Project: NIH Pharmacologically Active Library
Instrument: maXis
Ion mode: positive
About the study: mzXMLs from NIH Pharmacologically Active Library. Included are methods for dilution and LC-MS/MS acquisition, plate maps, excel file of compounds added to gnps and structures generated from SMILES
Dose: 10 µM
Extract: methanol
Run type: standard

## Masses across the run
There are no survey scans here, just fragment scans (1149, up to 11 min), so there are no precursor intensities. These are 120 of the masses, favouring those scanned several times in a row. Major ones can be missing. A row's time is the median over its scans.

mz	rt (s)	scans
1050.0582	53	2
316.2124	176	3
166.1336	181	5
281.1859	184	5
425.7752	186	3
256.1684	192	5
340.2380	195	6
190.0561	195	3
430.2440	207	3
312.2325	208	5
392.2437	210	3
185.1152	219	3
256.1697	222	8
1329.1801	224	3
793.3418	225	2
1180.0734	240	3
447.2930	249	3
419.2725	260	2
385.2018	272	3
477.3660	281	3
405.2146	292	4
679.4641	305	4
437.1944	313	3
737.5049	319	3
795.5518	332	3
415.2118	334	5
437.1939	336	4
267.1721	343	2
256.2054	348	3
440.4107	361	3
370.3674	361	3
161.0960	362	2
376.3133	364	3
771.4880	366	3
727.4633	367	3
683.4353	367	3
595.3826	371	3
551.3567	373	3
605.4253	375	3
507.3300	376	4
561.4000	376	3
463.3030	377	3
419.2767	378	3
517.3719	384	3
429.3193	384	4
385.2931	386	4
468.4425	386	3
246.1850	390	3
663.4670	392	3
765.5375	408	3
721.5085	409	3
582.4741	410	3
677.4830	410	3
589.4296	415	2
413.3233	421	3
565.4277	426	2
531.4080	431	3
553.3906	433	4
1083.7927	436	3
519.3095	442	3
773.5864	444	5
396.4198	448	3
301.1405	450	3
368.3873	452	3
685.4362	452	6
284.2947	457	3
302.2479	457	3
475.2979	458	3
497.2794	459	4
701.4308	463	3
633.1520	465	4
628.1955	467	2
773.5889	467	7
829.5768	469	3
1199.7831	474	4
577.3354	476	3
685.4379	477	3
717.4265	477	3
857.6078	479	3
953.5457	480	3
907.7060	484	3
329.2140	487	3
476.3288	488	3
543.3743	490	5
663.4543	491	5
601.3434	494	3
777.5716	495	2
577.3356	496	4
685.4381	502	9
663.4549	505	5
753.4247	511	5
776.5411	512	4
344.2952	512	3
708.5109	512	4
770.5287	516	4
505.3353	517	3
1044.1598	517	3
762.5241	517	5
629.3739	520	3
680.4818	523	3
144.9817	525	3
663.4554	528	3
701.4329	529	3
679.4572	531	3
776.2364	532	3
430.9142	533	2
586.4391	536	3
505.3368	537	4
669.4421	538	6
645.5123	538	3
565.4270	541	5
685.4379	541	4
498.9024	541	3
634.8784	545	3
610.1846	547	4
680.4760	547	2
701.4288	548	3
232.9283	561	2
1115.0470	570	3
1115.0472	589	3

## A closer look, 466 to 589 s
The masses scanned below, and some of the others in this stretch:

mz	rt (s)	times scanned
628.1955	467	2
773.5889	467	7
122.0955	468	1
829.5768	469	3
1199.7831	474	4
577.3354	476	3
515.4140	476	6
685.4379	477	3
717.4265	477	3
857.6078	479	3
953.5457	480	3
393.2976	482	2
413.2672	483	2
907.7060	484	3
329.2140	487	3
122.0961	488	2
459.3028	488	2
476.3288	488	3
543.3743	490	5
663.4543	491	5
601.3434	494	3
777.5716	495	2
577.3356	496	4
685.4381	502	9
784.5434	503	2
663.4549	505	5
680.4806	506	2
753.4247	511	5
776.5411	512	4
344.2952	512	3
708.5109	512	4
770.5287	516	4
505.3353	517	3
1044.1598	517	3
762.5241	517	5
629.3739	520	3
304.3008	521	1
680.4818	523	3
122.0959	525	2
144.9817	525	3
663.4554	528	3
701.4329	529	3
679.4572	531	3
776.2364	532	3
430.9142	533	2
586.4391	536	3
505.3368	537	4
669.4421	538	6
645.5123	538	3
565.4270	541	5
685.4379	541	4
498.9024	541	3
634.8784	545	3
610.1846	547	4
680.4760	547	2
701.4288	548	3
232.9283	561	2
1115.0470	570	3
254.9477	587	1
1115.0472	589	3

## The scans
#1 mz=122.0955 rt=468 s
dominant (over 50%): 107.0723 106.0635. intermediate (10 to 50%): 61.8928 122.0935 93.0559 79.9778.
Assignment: Likely formula C8H11N ([M+H]+, ion C8H12N+). (p = 0.97).
Possible structures for C8H11N [M+H]+ (probability):
- N,N-Dimethylaniline, CN(C)c1ccccc1 (0.49)
- 2,4,6-Trimethylpyridine, Cc1cc(C)nc(C)c1 (0.04)
- 3,4-Dimethylaniline, Cc1ccc(N)cc1C (0.04)
- none of these (0.43)
Peaks:
- m/z 106.0635 C7H8N+ (CH4 lost)

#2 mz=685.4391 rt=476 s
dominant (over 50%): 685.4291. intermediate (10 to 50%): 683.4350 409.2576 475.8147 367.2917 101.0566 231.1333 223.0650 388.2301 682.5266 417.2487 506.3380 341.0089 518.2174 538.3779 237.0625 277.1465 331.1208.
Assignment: Tentative composition C42H63NaO4P+. This ion alone may not settle the call.

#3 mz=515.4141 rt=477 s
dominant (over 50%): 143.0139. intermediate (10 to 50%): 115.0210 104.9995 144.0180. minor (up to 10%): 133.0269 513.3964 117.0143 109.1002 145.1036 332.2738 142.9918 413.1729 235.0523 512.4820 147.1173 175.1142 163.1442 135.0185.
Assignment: Tentative composition C30H59O4S+.

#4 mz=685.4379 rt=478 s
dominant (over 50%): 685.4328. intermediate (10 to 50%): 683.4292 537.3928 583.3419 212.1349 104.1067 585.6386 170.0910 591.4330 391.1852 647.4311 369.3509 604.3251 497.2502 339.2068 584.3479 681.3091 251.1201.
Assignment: Tentative composition C42H63NaO4P+. This ion alone may not settle the call.

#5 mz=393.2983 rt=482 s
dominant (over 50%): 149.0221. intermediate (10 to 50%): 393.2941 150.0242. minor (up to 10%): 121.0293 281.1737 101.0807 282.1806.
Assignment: Tentative composition C22H42NaO4+. A better scan would help confirm this.

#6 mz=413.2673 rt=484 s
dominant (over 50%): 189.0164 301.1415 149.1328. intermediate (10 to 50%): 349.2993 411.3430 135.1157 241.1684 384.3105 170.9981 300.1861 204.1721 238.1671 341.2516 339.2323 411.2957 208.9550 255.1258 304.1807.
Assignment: Tentative composition C24H38NaO4+. A better scan would help confirm this.

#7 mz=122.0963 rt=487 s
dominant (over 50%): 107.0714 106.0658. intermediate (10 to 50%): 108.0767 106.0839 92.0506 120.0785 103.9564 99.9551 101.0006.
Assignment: [M+H]+ of C8H11N; best candidate, uncertain: N,N-Dimethylaniline, CN(C)c1ccccc1. (p = 0.56). Class: Pyridines and derivatives.
Possible structures for C8H11N [M+H]+ (probability):
- N,N-Dimethylaniline, CN(C)c1ccccc1 (0.56)
- 2,4,6-Trimethylpyridine, Cc1cc(C)nc(C)c1 (0.05)
- none of these (0.39)
Peaks:
- m/z 92.0506 C6H6N+ (C2H6 lost)
- m/z 106.0658 C7H8N+ (CH4 lost)

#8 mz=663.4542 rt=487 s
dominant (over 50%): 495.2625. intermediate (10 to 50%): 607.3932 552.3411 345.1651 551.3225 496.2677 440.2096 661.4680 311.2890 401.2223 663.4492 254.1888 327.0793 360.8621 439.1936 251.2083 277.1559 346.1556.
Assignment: [M+H]+ of C42H63O4P; a weak lead is Tris(2,4-di-tert-butylphenyl)phosphate, CC(C)(C)c1ccc(OP(=O)(Oc2ccc(C(C)(C)C)cc2C(C)(C)C)Oc2ccc(C(C)(C)C)cc2C(C)(C)C)c(C(C)(C)C)c1 or something close to it. (p = 0.58).
Possible structures for C42H63O4P [M+H]+ (probability):
- Tris(2,4-di-tert-butylphenyl)phosphate, CC(C)(C)c1ccc(OP(=O)(Oc2ccc(C(C)(C)C)cc2C(C)(C)C)Oc2ccc(C(C)(C)C)cc2C(C)(C)C)c(C(C)(C)C)c1 (0.45)
- tris(2,6-ditert-butylphenyl) phosphate, CC(C)(C)c1cccc(C(C)(C)C)c1OP(=O)(Oc1c(C(C)(C)C)cccc1C(C)(C)C)Oc1c(C(C)(C)C)cccc1C(C)(C)C (0.05)
- none of these (0.50)
Peaks:
- m/z 345.1651 C27H21+
- m/z 401.2223 C24H34O3P+
- m/z 495.2625 C30H40O4P+
- m/z 551.3225 C34H48O4P+
- m/z 607.3932 C38H56O4P+ (C4H8 lost)
- m/z 663.4492 precursor

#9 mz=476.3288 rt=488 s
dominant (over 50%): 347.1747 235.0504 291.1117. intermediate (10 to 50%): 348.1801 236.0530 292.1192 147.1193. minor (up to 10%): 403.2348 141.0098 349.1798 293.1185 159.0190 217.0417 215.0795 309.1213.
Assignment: [M+NH4]+ of C28H43O3P; best candidate, uncertain: bis(2,4-ditert-butylphenyl) hydrogen phosphite, CC(C)(C)c1ccc(OP(O)Oc2ccc(C(C)(C)C)cc2C(C)(C)C)c(C(C)(C)C)c1. (p = 0.55). Class: Benzene and substituted derivatives.
Possible structures for C28H43O3P [M+NH4]+ (probability):
- bis(2,4-ditert-butylphenyl) hydrogen phosphite, CC(C)(C)c1ccc(OP(O)Oc2ccc(C(C)(C)C)cc2C(C)(C)C)c(C(C)(C)C)c1 (0.55)
- none of these (0.45)
Peaks:
- m/z 159.0190 C6H8O3P+
- m/z 235.0504 C12H12O3P+
- m/z 291.1117 C16H20O3P+
- m/z 347.1747 C20H28O3P+
- m/z 403.2348 C24H36O3P+ (C4H11N lost)

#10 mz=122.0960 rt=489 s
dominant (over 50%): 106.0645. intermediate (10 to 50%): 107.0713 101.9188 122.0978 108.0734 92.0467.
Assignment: [M+H]+ of C8H11N; best candidate, uncertain: N,N-Dimethylaniline, CN(C)c1ccccc1. (p = 0.60).
Possible structures for C8H11N [M+H]+ (probability):
- N,N-Dimethylaniline, CN(C)c1ccccc1 (0.60)
- 3,5-dimethyl-2-methylidene-1H-pyridine, C=C1NC=C(C)C=C1C (0.05)
- 2-Ethyl-5-methylpyridine, CCc1ccc(C)cn1 (0.03)
- none of these (0.32)
Peaks:
- m/z 106.0645 C7H8N+ (CH4 lost)
- m/z 122.0978 precursor

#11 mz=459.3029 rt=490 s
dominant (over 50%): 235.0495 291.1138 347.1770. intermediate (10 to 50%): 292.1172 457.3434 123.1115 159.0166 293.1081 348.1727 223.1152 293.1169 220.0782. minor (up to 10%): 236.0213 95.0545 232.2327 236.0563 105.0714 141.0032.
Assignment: Appears at about the same time as scan 9, and together they fit one molecule, C28H43O3P, as [M+NH4]+ there and [M+H]+ here. That would make the ion C28H44O3P+.
Possible structures for C28H43O3P [M+H]+ (probability):
- bis(2,4-ditert-butylphenyl) hydrogen phosphite, CC(C)(C)c1ccc(OP(O)Oc2ccc(C(C)(C)C)cc2C(C)(C)C)c(C(C)(C)C)c1 (0.44)
- bis(3,5-ditert-butylphenyl) hydrogen phosphite, CC(C)(C)c1cc(OP(O)Oc2cc(C(C)(C)C)cc(C(C)(C)C)c2)cc(C(C)(C)C)c1 (0.03)
- bis(3,4-ditert-butylphenyl) hydrogen phosphite, CC(C)(C)c1ccc(OP(O)Oc2ccc(C(C)(C)C)c(C(C)(C)C)c2)cc1C(C)(C)C (0.03)
- none of these (0.50)
Peaks:
- m/z 105.0714 C8H9+
- m/z 235.0495 C12H12O3P+
- m/z 291.1138 C16H20O3P+
- m/z 347.1770 C20H28O3P+

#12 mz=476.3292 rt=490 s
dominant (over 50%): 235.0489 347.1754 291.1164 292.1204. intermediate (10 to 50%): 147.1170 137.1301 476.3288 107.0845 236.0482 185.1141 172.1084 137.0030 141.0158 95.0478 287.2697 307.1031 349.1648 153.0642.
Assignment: Ion formula C28H47NO3P+; adduct and structure open. A better scan would help confirm this.

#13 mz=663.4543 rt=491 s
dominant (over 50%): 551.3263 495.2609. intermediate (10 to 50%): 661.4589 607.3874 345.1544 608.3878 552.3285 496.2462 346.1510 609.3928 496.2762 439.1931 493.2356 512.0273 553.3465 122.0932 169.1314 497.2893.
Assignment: Ion formula C42H64O4P+; adduct and structure open.

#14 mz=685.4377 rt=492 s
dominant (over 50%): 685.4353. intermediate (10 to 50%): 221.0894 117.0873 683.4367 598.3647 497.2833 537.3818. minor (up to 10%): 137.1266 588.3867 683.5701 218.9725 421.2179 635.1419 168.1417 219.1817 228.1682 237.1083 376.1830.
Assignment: Tentative composition C42H63NaO4P+. This ion alone may not settle the call.

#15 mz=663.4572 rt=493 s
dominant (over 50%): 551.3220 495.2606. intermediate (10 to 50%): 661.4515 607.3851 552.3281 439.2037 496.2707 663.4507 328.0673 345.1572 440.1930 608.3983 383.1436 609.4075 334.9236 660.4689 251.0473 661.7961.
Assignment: [M+H]+ of C42H63O4P; best candidate, uncertain: Tris(2,4-di-tert-butylphenyl)phosphate, CC(C)(C)c1ccc(OP(=O)(Oc2ccc(C(C)(C)C)cc2C(C)(C)C)Oc2ccc(C(C)(C)C)cc2C(C)(C)C)c(C(C)(C)C)c1. (p = 0.52). Class: Organic phosphoric acids and derivatives.
Possible structures for C42H63O4P [M+H]+ (probability):
- Tris(2,4-di-tert-butylphenyl)phosphate, CC(C)(C)c1ccc(OP(=O)(Oc2ccc(C(C)(C)C)cc2C(C)(C)C)Oc2ccc(C(C)(C)C)cc2C(C)(C)C)c(C(C)(C)C)c1 (0.52)
- tris(2,6-ditert-butylphenyl) phosphate, CC(C)(C)c1cccc(C(C)(C)C)c1OP(=O)(Oc1c(C(C)(C)C)cccc1C(C)(C)C)Oc1c(C(C)(C)C)cccc1C(C)(C)C (0.05)
- CC(C)(C)c1cc(OP(=O)(Oc2ccc(C(C)(C)C)cc2C(C)(C)C)Oc2ccc(C(C)(C)C)cc2C(C)(C)C)cc(C(C)(C)C)c1 (0.05)
- tris(2,5-ditert-butylphenyl) phosphate, CC(C)(C)c1ccc(C(C)(C)C)c(OP(=O)(Oc2cc(C(C)(C)C)ccc2C(C)(C)C)Oc2cc(C(C)(C)C)ccc2C(C)(C)C)c1 (0.04)
- none of these (0.34)
Peaks:
- m/z 345.1572 C20H26O3P+
- m/z 383.1436 C22H24O4P+
- m/z 439.2037 C26H32O4P+
- m/z 495.2606 C30H40O4P+
- m/z 551.3220 C34H48O4P+
- m/z 607.3851 C38H56O4P+ (C4H8 lost)
- m/z 609.4075 C38H58O4P+ (C4H6 lost)
- m/z 663.4507 precursor

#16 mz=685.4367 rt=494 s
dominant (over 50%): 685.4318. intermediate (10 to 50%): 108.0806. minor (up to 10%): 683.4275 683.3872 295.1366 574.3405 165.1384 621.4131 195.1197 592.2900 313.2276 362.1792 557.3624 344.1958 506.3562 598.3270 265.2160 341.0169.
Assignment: Ion formula C42H63NaO4P+; adduct and structure open. This ion alone may not settle the call.

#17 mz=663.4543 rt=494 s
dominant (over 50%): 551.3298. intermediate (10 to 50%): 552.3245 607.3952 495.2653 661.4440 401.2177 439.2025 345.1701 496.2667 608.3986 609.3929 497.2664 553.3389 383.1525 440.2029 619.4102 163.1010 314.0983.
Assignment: Likely formula C42H63O4P ([M+H]+, ion C42H64O4P+).

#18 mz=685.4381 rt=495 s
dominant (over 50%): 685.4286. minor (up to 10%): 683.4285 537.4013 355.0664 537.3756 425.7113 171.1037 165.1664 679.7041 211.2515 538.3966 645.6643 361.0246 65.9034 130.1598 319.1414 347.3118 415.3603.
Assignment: Ion formula C42H63NaO4P+; adduct and structure open. This ion alone may not settle the call.

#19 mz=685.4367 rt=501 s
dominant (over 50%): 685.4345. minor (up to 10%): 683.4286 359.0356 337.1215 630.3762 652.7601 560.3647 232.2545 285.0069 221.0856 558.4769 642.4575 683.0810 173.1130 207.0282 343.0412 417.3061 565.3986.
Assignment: Ion formula C42H63NaO4P+; adduct and structure open. This ion alone may not settle the call.

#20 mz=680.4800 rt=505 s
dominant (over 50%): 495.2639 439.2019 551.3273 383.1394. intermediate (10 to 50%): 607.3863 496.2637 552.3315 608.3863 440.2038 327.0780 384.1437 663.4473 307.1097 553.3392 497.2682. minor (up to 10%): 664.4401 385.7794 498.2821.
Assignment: Ion formula C42H67NO4P+; adduct and structure open. (p = 0.94). Class: Organic phosphoric acids and derivatives.
Peaks:
- m/z 383.1394 C22H24O4P+
- m/z 439.2019 C26H32O4P+
- m/z 495.2639 C30H40O4P+
- m/z 496.2637 C29H39NO4P+
- m/z 551.3273 C34H48O4P+
- m/z 553.3392 C34H50O4P+
- m/z 607.3863 C38H56O4P+ (C4H11N lost)
- m/z 608.3863 C37H55NO4P+ (C5H12 lost)
- m/z 663.4473 C42H64O4P+ (NH3 lost)
- m/z 664.4401 C41H63NO4P+ (CH4 lost)

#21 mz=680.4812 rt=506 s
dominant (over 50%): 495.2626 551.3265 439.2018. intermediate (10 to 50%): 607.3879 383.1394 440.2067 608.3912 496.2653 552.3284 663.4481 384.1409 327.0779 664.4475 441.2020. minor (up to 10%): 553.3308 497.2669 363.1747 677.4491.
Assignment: Ion formula C42H67NO4P+; adduct and structure open. (p = 0.94). Class: Organic phosphoric acids and derivatives.
Peaks:
- m/z 383.1394 C22H24O4P+
- m/z 439.2018 C26H32O4P+
- m/z 495.2626 C30H40O4P+
- m/z 551.3265 C34H48O4P+
- m/z 607.3879 C38H56O4P+ (C4H11N lost)
- m/z 608.3912 C37H55NO4P+ (C5H12 lost)
- m/z 663.4481 C42H64O4P+ (NH3 lost)
- m/z 664.4475 C41H63NO4P+ (CH4 lost)

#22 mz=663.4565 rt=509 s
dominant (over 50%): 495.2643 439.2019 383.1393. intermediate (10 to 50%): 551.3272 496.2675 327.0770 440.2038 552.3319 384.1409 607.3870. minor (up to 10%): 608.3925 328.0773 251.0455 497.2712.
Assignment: Likely Tris(2,4-di-tert-butylphenyl)phosphate, CC(C)(C)c1ccc(OP(=O)(Oc2ccc(C(C)(C)C)cc2C(C)(C)C)Oc2ccc(C(C)(C)C)cc2C(C)(C)C)c(C(C)(C)C)c1 (C42H63O4P, [M+H]+). (p = 0.83). Class: Organic phosphoric acids and derivatives.
Possible structures for C42H63O4P [M+H]+ (probability):
- Tris(2,4-di-tert-butylphenyl)phosphate, CC(C)(C)c1ccc(OP(=O)(Oc2ccc(C(C)(C)C)cc2C(C)(C)C)Oc2ccc(C(C)(C)C)cc2C(C)(C)C)c(C(C)(C)C)c1 (0.83)
- none of these (0.17)
Peaks:
- m/z 383.1393 C22H24O4P+
- m/z 439.2019 C26H32O4P+
- m/z 495.2643 C30H40O4P+
- m/z 551.3272 C34H48O4P+
- m/z 607.3870 C38H56O4P+ (C4H8 lost)

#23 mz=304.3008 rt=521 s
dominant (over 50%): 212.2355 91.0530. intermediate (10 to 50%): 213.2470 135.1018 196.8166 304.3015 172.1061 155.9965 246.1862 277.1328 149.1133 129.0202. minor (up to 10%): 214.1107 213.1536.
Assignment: Ion formula C21H38N+; adduct and structure open. (p = 0.94). Class: Benzene and substituted derivatives.
Peaks:
- m/z 91.0530 C7H7+
- m/z 212.2355 C14H30N+ (C7H8 lost)
- m/z 304.3015 precursor

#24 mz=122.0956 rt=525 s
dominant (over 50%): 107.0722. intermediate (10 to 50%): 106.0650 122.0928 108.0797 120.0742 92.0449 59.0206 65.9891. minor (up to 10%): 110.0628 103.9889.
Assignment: Likely formula C8H11N ([M+H]+, ion C8H12N+). (p = 0.95).
Possible structures for C8H11N [M+H]+ (probability):
- N,N-Dimethylaniline, CN(C)c1ccccc1 (0.35)
- 2,4,6-Trimethylpyridine, Cc1cc(C)nc(C)c1 (0.11)
- none of these (0.54)
Peaks:
- m/z 106.0650 C7H8N+ (CH4 lost)
- m/z 108.0797 C7H10N+ (CH2 lost)

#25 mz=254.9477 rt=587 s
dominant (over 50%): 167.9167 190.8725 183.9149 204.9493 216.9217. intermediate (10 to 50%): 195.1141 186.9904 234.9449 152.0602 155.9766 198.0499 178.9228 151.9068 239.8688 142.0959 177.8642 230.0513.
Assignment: [M+H]+ of C7H5Cl3N2O2; best candidate, uncertain: COC(=O)c1nc(Cl)c(Cl)c(N)c1Cl. Some main peaks are unassigned, so the spectrum may be mixed.

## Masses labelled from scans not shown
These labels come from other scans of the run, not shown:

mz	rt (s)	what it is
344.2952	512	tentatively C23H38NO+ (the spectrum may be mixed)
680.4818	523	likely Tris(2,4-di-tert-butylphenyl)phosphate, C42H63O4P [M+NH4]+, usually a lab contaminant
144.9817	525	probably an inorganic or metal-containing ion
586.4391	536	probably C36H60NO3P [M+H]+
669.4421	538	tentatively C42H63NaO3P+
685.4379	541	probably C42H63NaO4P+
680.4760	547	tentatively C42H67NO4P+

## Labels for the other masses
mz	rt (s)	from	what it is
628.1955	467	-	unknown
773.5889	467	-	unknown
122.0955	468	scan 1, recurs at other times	probably C8H11N [M+H]+ (perhaps background, or a peak's tail)
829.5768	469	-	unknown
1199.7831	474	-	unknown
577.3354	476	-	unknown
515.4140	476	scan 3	tentatively C30H59O4S+
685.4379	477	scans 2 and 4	tentatively C42H63NaO4P+
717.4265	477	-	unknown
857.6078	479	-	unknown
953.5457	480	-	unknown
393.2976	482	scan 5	tentatively C22H42NaO4+
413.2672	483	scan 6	tentatively C24H38NaO4+
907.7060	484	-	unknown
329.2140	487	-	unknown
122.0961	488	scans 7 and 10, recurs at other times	tentatively N,N-Dimethylaniline, C8H11N [M+H]+, usually a lab contaminant (perhaps background, or a peak's tail)
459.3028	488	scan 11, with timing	probably [M+H]+ of the molecule that gives 476.3288 (C28H43O3P), usually a lab contaminant
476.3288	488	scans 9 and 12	tentatively bis(2,4-ditert-butylphenyl) hydrogen phosphite, C28H43O3P [M+NH4]+, usually a lab contaminant
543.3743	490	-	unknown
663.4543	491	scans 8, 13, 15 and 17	tentatively Tris(2,4-di-tert-butylphenyl)phosphate or an isomer, C42H63O4P [M+H]+, usually a lab contaminant
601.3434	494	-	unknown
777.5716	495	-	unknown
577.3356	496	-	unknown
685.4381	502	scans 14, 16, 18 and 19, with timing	probably [M+Na]+ of the molecule that gives 663.4549 (likely Tris(2,4-di-tert-butylphenyl)phosphate), usually a lab contaminant
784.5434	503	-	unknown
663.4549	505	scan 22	likely Tris(2,4-di-tert-butylphenyl)phosphate, C42H63O4P [M+H]+, usually a lab contaminant
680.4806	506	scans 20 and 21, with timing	probably [M+NH4]+ of the molecule that gives 663.4549 (likely Tris(2,4-di-tert-butylphenyl)phosphate), usually a lab contaminant
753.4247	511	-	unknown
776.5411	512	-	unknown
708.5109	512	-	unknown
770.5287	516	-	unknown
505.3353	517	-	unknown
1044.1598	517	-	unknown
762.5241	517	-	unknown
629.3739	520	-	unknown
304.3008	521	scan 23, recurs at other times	C21H38N+ (perhaps background, or a peak's tail)
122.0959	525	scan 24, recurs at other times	probably C8H11N [M+H]+ (perhaps background, or a peak's tail)
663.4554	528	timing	probably [M+H]+ of the molecule that gives 680.4818 (likely Tris(2,4-di-tert-butylphenyl)phosphate), usually a lab contaminant
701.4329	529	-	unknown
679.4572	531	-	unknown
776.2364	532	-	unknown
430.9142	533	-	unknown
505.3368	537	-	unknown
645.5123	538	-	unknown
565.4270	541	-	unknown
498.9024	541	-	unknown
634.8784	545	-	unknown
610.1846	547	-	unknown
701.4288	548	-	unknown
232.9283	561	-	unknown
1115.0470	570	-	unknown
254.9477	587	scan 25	tentatively COC(=O)c1nc(Cl)c(Cl)c(N)c1Cl, C7H5Cl3N2O2 [M+H]+ (the spectrum may be mixed)
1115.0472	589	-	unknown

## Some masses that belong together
- At 488 s, 2 masses probably come from one molecule, tentatively bis(2,4-ditert-butylphenyl) hydrogen phosphite (C28H43O3P), usually a lab contaminant: 476.3288 [M+NH4]+ and 459.3028 [M+H]+.
- At 505 s, 3 masses probably come from one molecule, likely Tris(2,4-di-tert-butylphenyl)phosphate (C42H63O4P), usually a lab contaminant: 663.4549 [M+H]+, 685.4381 [M+Na]+ and 680.4806 [M+NH4]+.
- At 523 s, 2 masses probably come from one molecule, likely Tris(2,4-di-tert-butylphenyl)phosphate (C42H63O4P), usually a lab contaminant: 680.4818 [M+NH4]+ and 663.4554 [M+H]+.